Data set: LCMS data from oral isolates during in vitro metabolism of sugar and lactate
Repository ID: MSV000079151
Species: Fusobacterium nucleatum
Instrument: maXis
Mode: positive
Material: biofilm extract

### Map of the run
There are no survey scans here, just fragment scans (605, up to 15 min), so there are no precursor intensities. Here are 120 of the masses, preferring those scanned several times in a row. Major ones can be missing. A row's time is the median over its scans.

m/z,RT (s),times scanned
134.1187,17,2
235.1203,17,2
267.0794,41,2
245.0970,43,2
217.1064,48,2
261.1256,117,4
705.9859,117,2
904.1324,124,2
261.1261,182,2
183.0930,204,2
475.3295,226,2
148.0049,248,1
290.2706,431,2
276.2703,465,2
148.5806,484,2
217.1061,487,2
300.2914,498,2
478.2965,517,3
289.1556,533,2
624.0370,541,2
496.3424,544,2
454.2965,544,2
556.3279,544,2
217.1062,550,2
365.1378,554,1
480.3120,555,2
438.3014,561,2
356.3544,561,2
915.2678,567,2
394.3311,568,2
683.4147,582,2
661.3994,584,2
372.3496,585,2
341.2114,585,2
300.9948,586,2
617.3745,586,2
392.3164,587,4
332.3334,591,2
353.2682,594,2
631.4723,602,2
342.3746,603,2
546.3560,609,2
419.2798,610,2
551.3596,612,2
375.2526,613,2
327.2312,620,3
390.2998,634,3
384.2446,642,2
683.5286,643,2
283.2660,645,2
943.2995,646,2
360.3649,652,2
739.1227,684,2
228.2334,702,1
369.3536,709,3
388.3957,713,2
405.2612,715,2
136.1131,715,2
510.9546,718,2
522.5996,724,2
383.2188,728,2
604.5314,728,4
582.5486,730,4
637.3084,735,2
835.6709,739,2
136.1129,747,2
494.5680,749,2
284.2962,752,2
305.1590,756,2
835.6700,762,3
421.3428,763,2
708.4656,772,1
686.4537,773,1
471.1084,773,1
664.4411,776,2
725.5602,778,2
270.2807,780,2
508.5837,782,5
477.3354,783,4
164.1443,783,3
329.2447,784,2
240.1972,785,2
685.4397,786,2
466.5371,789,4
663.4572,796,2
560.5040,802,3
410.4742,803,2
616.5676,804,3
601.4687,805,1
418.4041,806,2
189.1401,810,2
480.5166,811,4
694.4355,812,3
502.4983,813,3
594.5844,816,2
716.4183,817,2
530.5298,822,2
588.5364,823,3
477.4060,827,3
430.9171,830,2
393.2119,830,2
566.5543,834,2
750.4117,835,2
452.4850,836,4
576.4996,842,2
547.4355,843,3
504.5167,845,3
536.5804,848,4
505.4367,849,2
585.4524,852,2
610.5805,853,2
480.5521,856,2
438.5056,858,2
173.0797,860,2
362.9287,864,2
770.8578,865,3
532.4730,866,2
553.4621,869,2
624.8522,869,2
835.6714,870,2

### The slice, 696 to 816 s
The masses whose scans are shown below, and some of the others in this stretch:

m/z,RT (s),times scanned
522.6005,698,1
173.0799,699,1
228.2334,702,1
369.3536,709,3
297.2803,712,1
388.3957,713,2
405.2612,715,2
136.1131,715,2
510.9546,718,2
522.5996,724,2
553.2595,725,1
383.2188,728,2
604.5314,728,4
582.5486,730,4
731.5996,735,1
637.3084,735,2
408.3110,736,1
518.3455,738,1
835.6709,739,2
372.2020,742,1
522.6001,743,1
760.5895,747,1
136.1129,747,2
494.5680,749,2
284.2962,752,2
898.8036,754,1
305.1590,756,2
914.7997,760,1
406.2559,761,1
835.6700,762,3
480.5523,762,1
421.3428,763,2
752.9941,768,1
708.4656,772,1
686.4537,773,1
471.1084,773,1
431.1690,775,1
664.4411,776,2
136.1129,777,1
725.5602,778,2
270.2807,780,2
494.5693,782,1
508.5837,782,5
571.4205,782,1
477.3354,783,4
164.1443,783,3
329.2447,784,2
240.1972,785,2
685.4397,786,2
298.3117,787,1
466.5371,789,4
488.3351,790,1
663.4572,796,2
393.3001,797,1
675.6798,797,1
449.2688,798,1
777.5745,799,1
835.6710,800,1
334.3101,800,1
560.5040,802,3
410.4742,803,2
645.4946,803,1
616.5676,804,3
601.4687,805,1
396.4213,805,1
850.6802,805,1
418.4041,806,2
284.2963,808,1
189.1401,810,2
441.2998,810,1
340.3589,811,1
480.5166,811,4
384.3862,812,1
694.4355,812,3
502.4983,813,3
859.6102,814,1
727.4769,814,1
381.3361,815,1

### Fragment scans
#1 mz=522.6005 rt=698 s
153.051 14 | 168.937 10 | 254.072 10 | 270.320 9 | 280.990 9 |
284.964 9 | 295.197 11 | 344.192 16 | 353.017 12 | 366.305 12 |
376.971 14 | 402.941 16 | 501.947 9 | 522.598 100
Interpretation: Ion formula probably C36H76N+. This scan alone may not settle the call.

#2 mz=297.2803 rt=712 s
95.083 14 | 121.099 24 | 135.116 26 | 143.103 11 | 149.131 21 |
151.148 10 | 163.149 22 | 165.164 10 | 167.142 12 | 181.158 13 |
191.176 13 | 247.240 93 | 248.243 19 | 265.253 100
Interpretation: C19H37O2+; most likely C19H36O2 as [M+H]+. No structure assigned. (p = 0.92). Likely class: Fatty Acyls.
Annotated peaks:
  121.099: C9H13+
  135.116: C10H15+
  149.131: C11H17+
  151.148: C11H19+
  163.149: C12H19+
  165.164: C12H21+
  167.142: C11H19O+
  181.158: C12H21O+
  247.240: C18H31+
  265.253: C18H33O+

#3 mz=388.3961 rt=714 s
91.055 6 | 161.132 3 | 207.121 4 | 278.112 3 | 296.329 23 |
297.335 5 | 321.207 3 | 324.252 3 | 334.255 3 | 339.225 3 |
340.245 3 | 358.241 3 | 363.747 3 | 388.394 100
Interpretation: [M]+ of C27H50N: N-Benzyldimethylstearyl ammonium, CCCCCCCCCCCCCCCCCC[N+](C)(C)Cc1ccccc1, or an isomer much like it.

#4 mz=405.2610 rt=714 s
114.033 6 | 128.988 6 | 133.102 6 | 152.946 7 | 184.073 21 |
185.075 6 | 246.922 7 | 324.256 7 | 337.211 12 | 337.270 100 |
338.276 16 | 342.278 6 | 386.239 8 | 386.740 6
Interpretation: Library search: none. Formula candidates: C19H37N2O7+, score 0.39.

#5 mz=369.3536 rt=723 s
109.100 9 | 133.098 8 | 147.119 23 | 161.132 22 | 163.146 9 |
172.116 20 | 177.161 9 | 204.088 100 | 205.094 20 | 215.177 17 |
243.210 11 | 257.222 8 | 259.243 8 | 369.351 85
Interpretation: Ion formula probably C27H45+. Much of the strong signal is not assigned to this ion.

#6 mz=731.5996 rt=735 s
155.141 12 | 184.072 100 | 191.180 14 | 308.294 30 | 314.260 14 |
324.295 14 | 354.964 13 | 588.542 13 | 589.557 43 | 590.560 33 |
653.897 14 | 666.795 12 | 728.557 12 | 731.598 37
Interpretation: Ion formula probably C41H84N2O6P+. This scan alone may not settle the call. (p = 0.78).
Annotated peaks:
  155.141: C10H19O+
  184.072: C5H15NO4P+
  191.180: C14H23+
  308.294: C20H38NO+
  590.560: C35H77NO3P+
  731.598: C41H84N2O6P+ (precursor)

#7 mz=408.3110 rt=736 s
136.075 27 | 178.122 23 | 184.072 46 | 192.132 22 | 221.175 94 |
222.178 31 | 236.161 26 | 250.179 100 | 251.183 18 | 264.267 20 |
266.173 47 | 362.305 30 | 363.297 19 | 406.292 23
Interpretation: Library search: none. No confident formula. Precursor loses CH2O2 to 362.305.

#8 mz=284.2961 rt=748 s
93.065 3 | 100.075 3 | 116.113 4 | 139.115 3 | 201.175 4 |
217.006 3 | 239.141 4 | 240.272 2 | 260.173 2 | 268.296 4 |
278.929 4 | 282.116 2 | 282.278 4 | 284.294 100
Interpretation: Ion formula probably C18H38NO+.

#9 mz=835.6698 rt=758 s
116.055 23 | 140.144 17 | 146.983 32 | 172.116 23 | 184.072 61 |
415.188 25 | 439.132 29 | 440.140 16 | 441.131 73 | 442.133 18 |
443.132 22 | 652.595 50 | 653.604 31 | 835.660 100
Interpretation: The ion is C47H93N2NaO6P+. This ion alone may not settle the call.

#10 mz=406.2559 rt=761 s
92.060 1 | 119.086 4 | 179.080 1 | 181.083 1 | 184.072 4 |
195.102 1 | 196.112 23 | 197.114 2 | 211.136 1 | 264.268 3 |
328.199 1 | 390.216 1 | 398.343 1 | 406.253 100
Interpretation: Likely diAMS, CC(C)(c1ccccc1)c1ccc(Nc2ccc(C(C)(C)c3ccccc3)cc2)cc1 (C30H31N, [M+H]+). This scan alone may not settle the call. (p = 0.77).
Candidates for C30H31N [M+H]+, with the chance of each:
  diAMS, CC(C)(c1ccccc1)c1ccc(Nc2ccc(C(C)(C)c3ccccc3)cc2)cc1 0.77
  something else 0.23
Annotated peaks:
  119.086: C9H11+ (piece *C(C)(C)c1ccccc1)
  196.112: C14H14N+
  406.253: C30H32N+ (precursor)

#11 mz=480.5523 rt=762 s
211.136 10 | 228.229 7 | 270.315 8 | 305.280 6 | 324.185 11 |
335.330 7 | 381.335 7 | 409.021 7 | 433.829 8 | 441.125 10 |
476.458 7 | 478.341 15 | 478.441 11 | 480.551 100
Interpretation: Ion formula probably C33H70N+.

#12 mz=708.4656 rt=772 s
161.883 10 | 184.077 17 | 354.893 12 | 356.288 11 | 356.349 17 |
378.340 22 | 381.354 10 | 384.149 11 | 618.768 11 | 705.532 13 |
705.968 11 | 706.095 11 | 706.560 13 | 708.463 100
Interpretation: Ion formula probably C39H67NO8P+. This scan alone may not settle the call.

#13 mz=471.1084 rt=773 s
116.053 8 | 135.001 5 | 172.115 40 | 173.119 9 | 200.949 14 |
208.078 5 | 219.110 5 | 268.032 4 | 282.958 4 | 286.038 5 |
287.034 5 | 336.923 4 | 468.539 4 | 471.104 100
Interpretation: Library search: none. Formula candidates: C19H23N2O10S+, score 0.12.

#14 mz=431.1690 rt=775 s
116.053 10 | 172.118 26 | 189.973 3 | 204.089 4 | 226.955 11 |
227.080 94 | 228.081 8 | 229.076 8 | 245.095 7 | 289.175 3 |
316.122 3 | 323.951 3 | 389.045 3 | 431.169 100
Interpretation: Ion formula probably C22H24N4NaO4+. (p = 0.62).
Annotated peaks:
  229.076: C16H9N2+
  431.169: C22H24N4NaO4+ (precursor)

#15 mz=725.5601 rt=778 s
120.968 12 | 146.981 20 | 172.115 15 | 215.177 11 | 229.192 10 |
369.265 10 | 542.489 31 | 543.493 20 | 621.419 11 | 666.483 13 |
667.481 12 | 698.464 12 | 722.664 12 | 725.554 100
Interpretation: Ion formula probably C41H78N2O6P+. This scan alone may not settle the call.

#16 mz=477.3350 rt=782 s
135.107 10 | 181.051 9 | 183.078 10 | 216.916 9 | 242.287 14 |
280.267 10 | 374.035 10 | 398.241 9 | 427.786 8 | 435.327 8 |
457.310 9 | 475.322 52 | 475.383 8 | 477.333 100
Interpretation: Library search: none. Formula candidates: C25H50O6P+, score 0.12.

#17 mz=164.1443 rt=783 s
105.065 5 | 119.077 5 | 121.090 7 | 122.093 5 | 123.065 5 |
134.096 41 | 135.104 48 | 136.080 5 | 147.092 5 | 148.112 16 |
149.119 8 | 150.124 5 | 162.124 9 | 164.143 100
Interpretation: C11H18N+; most likely C11H17N as [M+H]+. No structure assigned. This scan alone may not settle the call. (p = 0.91).
Annotated peaks:
  134.096: C9H12N+
  148.112: C10H14N+
  164.143: C11H18N+ (precursor)

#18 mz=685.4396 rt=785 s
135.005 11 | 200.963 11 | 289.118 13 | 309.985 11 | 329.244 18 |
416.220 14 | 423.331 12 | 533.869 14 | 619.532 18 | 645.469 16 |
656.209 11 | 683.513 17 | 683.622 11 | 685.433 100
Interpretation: Ion formula probably C42H63NaO4P+. This ion alone may not settle the call.

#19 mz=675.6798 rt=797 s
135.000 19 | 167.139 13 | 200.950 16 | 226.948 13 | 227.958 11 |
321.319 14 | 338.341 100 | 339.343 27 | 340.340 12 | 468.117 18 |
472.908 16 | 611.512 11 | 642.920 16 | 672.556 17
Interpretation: The ion is C44H87N2O2+. This scan alone may not settle the call. Much of the strong signal is not assigned to this ion.

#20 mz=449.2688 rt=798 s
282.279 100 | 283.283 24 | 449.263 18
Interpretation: C25H41N2OS2+; most likely C25H40N2OS2 as [M+H]+. No structure assigned. (p = 0.71).
Candidates for C25H40N2OS2 [M+H]+, with the chance of each:
  CCCCCCCCCCCCCCCC(=O)NCCSc1nc2ccccc2s1 (in silico) 0.21
  something else 0.79
Annotated peaks:
  282.279: C18H36NO+
  449.263: C25H41N2OS2+ (precursor)

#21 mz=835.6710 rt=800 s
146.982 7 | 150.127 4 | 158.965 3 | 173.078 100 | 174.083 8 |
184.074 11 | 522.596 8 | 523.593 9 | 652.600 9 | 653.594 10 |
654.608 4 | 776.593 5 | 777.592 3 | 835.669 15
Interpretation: Ion formula probably C49H92N2O6P+. This scan alone may not settle the call.

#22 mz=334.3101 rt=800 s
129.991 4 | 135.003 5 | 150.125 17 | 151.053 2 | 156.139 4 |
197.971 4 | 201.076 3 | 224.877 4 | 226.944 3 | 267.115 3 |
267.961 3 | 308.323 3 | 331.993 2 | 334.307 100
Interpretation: Ion formula probably C20H41NNaO+. This ion alone may not settle the call.

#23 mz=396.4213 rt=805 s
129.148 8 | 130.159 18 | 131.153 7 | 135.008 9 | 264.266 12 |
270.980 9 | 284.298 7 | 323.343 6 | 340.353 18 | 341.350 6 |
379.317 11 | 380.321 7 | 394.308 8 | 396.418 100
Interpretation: Ion formula probably C26H54NO+. This scan alone may not settle the call.

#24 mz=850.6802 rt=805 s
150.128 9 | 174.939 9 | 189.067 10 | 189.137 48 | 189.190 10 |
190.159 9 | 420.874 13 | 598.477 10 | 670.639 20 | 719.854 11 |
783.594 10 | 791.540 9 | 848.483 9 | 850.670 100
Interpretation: Ion formula probably C48H93NNaO9+. This ion alone may not settle the call.

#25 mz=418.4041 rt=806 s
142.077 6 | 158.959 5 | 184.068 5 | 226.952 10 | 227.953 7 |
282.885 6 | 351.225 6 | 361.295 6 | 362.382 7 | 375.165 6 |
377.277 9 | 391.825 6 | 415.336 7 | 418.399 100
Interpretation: Ion formula probably C26H53NNaO+. This ion alone may not settle the call.

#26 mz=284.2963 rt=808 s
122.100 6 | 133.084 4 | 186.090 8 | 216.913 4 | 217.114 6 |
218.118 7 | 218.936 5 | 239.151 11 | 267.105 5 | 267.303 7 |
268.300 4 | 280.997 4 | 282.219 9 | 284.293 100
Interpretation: Ion formula probably C18H38NO+.

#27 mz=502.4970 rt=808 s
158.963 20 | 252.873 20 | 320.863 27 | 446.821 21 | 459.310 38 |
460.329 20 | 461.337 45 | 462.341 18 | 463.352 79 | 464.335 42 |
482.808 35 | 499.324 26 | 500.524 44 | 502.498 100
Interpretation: Ion formula probably C32H65NNaO+. This ion alone may not settle the call. Much of the strong signal is not assigned to this ion.

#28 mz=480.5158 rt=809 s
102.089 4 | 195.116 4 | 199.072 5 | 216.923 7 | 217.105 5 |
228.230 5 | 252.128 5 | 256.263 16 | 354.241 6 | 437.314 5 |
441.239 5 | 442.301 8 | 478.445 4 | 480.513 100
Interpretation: Ion formula probably C32H66NO+.

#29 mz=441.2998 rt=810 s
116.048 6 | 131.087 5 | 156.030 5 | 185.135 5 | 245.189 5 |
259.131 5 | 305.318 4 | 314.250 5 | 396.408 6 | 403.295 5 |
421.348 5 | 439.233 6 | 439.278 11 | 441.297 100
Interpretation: Ion formula probably C26H42NaO4+. This ion alone may not settle the call.

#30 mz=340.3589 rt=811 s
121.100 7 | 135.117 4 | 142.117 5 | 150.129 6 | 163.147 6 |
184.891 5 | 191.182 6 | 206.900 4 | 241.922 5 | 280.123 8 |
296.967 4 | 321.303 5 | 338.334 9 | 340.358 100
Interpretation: Ion formula probably C22H46NO+. This scan alone may not settle the call.

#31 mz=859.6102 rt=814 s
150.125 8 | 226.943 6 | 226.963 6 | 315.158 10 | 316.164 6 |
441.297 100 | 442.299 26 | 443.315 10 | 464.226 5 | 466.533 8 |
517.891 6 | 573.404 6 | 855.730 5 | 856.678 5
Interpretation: The ion is C52H84NaO8+. This scan alone may not settle the call. (p = 0.97)

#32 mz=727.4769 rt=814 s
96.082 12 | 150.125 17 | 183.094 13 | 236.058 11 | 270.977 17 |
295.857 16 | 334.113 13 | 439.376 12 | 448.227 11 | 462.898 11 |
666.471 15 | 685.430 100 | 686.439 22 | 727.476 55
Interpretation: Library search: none. No confident formula. Precursor loses C3H6 to 685.430. Small ions: 96.082 C6H10N+.

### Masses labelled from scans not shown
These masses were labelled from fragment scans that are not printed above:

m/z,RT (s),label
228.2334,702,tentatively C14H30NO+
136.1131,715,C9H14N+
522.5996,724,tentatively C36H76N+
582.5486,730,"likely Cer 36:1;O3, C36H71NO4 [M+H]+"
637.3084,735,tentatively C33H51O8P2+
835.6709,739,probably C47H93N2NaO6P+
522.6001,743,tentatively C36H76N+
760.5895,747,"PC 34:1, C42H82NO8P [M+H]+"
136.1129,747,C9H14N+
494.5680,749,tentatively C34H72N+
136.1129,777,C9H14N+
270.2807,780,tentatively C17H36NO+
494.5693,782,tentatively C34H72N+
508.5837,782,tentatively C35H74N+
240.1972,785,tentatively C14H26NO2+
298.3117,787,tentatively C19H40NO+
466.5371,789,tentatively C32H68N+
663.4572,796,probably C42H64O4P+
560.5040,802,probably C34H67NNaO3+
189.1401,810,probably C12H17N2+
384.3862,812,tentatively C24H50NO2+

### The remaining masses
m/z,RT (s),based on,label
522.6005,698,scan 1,tentatively C36H76N+
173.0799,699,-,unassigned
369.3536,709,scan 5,tentatively C27H45+ (the spectrum may be mixed)
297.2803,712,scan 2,probably C19H36O2 [M+H]+
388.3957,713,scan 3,"likely N-Benzyldimethylstearyl ammonium or an isomer, C27H50N [M]+, usually a lab contaminant"
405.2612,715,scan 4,unassigned
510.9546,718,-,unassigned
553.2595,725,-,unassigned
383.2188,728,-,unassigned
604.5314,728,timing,probably [M+Na]+ of the molecule that gives 582.5486 (likely Cer 36:1;O3)
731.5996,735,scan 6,tentatively C41H84N2O6P+
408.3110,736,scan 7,unassigned
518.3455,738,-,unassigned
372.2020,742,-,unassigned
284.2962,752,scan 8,tentatively C18H38NO+
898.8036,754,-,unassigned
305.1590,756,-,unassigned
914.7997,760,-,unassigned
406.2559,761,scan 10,"likely diAMS, C30H31N [M+H]+, usually a lab contaminant"
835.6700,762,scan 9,probably C47H93N2NaO6P+
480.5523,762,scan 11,tentatively C33H70N+
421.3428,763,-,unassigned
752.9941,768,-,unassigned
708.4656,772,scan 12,tentatively C39H67NO8P+
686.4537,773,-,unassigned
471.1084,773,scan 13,unassigned
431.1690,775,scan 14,tentatively C22H24N4NaO4+
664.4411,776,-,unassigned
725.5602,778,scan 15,tentatively C41H78N2O6P+
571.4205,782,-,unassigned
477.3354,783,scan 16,unassigned
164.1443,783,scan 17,probably C11H17N [M+H]+
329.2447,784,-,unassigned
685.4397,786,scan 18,tentatively C42H63NaO4P+
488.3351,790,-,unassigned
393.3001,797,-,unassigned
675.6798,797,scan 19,probably C44H87N2O2+ (the spectrum may be mixed)
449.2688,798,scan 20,probably C25H40N2OS2 [M+H]+
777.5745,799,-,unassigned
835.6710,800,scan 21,tentatively C49H92N2O6P+
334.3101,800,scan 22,tentatively C20H41NNaO+
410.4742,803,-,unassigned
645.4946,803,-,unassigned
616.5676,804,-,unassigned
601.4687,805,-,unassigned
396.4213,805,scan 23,tentatively C26H54NO+
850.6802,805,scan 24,tentatively C48H93NNaO9+
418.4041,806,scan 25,tentatively C26H53NNaO+
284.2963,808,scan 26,tentatively C18H38NO+
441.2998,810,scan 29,tentatively C26H42NaO4+
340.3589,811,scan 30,tentatively C22H46NO+
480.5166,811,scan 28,tentatively C32H66NO+
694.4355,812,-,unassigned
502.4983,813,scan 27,tentatively C32H65NNaO+ (the spectrum may be mixed)
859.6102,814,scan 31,probably C52H84NaO8+
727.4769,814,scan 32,unassigned
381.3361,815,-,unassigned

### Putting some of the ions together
- At 730 s, 2 masses probably come from one molecule, likely Cer 36:1;O3 (C36H71NO4): 582.5486 [M+H]+ and 604.5314 [M+Na]+.